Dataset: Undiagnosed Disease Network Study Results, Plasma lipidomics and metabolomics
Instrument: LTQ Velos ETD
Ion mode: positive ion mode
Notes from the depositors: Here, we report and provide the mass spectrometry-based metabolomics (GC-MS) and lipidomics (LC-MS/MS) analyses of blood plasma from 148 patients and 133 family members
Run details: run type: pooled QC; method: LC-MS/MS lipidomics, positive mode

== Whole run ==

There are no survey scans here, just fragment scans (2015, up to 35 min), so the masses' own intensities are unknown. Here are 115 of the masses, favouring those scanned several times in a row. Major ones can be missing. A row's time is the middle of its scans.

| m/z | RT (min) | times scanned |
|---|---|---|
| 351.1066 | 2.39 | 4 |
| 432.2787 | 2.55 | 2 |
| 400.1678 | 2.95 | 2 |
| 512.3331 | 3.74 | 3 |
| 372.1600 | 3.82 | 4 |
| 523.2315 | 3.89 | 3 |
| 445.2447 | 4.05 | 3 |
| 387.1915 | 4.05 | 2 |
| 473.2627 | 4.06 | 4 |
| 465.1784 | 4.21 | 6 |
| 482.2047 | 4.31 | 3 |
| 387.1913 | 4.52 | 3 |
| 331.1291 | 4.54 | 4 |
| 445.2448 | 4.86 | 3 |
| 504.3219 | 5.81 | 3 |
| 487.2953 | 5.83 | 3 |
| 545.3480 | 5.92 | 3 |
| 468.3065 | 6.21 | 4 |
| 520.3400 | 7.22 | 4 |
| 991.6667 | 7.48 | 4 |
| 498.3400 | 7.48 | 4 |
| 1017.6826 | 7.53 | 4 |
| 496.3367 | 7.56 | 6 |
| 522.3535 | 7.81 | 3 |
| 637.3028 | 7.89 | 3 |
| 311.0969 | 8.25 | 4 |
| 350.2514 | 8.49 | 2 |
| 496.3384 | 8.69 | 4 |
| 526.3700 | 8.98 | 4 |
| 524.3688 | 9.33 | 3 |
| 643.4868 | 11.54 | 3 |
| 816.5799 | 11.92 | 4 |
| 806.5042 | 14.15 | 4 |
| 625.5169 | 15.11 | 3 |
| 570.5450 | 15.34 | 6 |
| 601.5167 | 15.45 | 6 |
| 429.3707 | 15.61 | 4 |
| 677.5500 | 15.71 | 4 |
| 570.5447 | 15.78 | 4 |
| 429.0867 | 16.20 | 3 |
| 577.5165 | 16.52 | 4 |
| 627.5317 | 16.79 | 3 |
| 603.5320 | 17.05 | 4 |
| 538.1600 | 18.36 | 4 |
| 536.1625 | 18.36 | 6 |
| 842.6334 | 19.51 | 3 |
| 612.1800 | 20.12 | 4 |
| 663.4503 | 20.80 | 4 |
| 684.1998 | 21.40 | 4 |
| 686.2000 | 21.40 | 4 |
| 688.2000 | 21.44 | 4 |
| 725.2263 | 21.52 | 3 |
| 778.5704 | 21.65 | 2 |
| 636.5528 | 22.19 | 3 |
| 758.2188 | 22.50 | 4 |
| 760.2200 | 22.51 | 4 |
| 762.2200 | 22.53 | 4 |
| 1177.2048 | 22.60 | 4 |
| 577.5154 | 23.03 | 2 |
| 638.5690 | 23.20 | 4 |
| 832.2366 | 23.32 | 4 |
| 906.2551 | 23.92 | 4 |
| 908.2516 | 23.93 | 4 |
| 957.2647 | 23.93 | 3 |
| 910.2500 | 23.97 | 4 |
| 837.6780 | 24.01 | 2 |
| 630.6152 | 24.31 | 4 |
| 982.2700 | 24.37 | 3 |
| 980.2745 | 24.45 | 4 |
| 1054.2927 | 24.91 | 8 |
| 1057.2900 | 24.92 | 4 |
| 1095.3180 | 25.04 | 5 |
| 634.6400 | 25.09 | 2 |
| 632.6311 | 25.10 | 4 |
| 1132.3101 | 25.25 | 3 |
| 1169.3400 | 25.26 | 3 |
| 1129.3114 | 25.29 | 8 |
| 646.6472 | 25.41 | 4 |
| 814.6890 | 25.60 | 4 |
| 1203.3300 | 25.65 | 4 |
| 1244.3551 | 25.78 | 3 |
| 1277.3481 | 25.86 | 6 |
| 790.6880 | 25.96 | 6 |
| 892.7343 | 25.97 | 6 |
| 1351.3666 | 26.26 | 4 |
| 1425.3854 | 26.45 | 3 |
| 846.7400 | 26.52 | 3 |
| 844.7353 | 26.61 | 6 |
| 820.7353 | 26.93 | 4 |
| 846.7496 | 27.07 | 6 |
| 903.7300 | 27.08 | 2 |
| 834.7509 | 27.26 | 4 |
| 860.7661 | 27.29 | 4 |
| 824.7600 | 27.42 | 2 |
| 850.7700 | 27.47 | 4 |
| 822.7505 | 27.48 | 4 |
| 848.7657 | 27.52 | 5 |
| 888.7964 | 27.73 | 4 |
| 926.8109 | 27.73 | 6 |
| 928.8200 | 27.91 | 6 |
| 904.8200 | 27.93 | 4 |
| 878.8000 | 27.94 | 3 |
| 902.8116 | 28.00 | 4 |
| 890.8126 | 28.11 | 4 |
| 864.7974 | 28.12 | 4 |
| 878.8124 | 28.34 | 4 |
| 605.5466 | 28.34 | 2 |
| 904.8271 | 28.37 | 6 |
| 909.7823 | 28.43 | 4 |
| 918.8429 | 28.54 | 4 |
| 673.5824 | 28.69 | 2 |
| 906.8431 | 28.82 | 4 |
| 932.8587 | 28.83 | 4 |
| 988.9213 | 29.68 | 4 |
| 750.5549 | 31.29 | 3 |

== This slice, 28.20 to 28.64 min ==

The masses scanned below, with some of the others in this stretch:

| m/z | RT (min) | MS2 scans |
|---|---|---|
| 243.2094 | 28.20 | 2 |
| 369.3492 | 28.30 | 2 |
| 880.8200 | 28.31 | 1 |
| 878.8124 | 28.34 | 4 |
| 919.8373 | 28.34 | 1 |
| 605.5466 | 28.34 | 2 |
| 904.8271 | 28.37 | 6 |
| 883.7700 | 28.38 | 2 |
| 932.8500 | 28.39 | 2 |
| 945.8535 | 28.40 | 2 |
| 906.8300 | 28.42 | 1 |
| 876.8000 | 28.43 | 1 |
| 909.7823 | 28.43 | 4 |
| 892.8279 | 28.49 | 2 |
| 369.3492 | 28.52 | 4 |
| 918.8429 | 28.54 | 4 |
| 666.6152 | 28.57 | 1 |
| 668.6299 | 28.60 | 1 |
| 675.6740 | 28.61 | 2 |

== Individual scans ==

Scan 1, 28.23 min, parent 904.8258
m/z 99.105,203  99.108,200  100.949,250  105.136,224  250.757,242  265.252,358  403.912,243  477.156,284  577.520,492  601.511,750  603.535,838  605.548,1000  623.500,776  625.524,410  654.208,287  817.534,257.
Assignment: The ion is C57H110NO6+.

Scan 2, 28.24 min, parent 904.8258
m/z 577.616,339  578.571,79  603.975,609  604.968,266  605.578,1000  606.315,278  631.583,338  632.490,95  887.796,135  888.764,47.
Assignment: The ion is C57H110NO6+. A better scan would help confirm this.

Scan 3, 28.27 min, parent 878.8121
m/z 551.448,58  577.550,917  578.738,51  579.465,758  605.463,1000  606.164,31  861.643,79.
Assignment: Ion formula probably C55H108NO6+. Some main peaks are unassigned, so the spectrum may be mixed.

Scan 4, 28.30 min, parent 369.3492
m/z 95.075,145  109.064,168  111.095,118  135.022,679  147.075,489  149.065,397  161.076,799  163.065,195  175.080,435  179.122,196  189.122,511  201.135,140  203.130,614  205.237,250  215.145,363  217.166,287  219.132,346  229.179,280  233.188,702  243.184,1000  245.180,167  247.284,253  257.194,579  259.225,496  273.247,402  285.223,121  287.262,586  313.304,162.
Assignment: Ion formula probably C27H45+. A better scan would help confirm this. Some main peaks are unassigned, so the spectrum may be mixed.

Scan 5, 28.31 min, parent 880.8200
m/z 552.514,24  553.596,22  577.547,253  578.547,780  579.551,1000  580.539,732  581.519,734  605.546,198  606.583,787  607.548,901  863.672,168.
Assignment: The ion is C55H108NO6+. The selected precursor is its M+2 isotope peak.

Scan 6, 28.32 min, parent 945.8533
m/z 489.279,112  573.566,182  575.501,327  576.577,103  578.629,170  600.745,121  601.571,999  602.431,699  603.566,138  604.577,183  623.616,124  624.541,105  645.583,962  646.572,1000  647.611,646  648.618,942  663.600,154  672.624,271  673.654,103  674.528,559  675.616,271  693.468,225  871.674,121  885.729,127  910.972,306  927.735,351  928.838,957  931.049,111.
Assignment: Ion formula probably C59H113N2O6+. Another ion of the same compound would help confirm this.

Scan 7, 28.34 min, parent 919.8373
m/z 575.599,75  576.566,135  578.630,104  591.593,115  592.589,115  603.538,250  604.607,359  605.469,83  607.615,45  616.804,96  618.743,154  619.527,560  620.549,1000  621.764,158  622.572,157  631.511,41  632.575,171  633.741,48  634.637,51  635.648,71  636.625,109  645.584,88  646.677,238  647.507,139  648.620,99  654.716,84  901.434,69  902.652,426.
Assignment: Ion formula probably C57H111N2O6+. Another ion of the same compound would help confirm this.

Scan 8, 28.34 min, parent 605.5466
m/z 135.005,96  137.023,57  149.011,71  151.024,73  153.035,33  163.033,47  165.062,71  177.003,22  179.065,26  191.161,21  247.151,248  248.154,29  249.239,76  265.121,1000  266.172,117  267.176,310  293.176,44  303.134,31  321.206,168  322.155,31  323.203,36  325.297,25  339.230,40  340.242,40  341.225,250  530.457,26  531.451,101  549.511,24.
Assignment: The ion is C39H73O4+. A better scan would help confirm this.

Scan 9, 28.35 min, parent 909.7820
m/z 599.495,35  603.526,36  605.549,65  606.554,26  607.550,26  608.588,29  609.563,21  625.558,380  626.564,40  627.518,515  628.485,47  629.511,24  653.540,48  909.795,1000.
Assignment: The ion is C57H106NaO6+. A better scan would help confirm this.

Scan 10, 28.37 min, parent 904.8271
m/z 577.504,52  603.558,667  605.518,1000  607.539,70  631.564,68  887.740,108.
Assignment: Ion formula probably C57H110NO6+.

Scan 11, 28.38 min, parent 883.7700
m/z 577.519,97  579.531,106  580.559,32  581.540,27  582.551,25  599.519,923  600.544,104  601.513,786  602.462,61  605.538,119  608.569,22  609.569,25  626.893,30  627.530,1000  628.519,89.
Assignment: C55H104NaO6+; most likely C55H104O6 as [M+Na]+. No structure assigned. Confidence 0.92. Class: Glycerolipids. A better scan would help confirm this.
Peak assignments: 577.519 C37H69O4+ | 601.513 C37H70NaO4+ | 627.530 C39H72NaO4+

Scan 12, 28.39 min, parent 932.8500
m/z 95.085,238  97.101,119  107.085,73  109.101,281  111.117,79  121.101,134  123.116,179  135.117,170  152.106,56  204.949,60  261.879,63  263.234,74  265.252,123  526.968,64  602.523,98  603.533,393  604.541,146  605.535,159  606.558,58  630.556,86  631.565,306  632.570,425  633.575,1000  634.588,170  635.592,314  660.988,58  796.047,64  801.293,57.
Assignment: Ion formula probably C59H112NO6+. Confidence 0.89. Class: Glycerolipids. The selected precursor is its M+2 isotope peak.

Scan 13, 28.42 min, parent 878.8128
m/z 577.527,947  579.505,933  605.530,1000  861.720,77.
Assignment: Appears at about the same time as scan 11, and together they fit one molecule, C55H104O6, as [M+Na]+ there and [M+NH4]+ here. That would make the ion C55H108NO6+.

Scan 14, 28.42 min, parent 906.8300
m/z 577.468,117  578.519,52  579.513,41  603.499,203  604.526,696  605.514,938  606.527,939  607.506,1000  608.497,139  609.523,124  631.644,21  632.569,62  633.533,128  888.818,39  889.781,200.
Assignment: Ion formula probably C57H110NO6+. The selected precursor is its M+2 isotope peak.

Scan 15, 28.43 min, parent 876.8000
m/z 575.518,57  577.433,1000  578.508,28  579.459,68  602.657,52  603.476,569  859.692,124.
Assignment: Ion formula probably C55H106NO6+. A better scan would help confirm this. Some main peaks are unassigned, so the spectrum may be mixed.

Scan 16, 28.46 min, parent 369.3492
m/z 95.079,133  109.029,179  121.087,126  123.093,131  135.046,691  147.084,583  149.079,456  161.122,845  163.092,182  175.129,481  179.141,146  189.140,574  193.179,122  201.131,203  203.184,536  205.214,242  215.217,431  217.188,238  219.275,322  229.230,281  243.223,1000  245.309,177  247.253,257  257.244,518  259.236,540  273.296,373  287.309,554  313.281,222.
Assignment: Ion formula probably C27H45+. A better scan would help confirm this. Some main peaks are unassigned, so the spectrum may be mixed.

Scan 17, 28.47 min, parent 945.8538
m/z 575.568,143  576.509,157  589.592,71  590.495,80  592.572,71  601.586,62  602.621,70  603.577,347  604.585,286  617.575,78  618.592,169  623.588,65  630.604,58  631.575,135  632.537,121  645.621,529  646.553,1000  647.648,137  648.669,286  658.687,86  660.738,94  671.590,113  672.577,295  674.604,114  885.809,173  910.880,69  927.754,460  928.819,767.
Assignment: The ion is C59H113N2O6+. Another ion of the same compound would help confirm this.

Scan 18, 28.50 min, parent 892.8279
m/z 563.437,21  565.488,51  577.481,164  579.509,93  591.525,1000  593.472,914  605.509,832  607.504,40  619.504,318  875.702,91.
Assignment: Ion formula probably C56H110NO6+. Some main peaks are unassigned, so the spectrum may be mixed.

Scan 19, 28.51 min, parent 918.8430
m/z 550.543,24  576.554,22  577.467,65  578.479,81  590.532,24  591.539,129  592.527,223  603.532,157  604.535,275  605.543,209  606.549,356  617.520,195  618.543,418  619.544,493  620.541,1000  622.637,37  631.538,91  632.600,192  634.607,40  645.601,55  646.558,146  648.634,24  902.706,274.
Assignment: Ion formula probably C58H112NO6+.

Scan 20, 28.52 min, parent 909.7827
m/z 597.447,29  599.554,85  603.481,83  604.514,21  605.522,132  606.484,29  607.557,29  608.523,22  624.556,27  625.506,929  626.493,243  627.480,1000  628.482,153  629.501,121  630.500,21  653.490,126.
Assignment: The ion is C57H106NaO6+. A better scan would help confirm this.

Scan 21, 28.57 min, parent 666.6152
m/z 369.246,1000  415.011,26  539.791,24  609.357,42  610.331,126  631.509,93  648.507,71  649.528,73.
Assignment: Ion formula probably C45H80NO2+. A better scan would help confirm this. Some main peaks are unassigned, so the spectrum may be mixed.

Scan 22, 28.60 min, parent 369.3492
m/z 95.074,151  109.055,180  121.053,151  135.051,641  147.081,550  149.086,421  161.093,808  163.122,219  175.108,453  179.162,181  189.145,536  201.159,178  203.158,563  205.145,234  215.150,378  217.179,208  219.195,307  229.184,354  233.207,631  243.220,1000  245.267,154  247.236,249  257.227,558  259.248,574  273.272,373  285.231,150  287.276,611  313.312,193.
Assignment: The ion is C27H45+. A better scan would help confirm this. Some main peaks are unassigned, so the spectrum may be mixed.

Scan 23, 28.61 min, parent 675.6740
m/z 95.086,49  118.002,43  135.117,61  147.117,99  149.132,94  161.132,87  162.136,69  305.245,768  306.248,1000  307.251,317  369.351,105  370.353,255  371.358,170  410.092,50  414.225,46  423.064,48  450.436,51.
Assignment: Low-mass fragments fit 161.132 C12H17+, 149.132 C11H17+, 147.117 C11H15+.

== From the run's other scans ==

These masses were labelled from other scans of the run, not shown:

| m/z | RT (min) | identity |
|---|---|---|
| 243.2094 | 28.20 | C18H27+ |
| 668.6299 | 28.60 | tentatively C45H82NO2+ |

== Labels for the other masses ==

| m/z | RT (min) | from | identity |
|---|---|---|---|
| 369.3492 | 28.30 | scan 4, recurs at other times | tentatively C27H45+ (the spectrum may be mixed) (perhaps background, or a peak's tail) |
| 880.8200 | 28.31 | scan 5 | perhaps an isotope peak of C55H108NO6+ |
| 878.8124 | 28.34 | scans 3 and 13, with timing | probably [M+NH4]+ of the molecule that gives 883.7700 (C55H104O6) |
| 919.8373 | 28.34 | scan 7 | tentatively C57H111N2O6+ |
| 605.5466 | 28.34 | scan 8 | probably C39H73O4+ |
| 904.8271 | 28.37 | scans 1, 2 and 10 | probably C57H110NO6+ |
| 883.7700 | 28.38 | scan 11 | probably C55H104O6 [M+Na]+ |
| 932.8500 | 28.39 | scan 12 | perhaps an isotope peak of C59H112NO6+ |
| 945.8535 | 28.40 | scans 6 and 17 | tentatively C59H113N2O6+ |
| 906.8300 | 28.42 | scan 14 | perhaps an isotope peak of C57H110NO6+ |
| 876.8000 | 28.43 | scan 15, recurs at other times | tentatively C55H106NO6+ (the spectrum may be mixed) (perhaps background, or a peak's tail) |
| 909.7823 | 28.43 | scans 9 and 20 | probably C57H106NaO6+ |
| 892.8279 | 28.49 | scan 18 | tentatively C56H110NO6+ (the spectrum may be mixed) |
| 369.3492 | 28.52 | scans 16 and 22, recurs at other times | tentatively C27H45+ (the spectrum may be mixed) (perhaps background, or a peak's tail) |
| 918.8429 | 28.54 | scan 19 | tentatively C58H112NO6+ |
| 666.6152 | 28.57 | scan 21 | tentatively C45H80NO2+ (the spectrum may be mixed) |
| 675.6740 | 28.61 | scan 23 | unlabelled |

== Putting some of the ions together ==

- At 28.38 min, 2 masses probably come from one molecule, C55H104O6: 883.7700 [M+Na]+ and 878.8124 [M+NH4]+.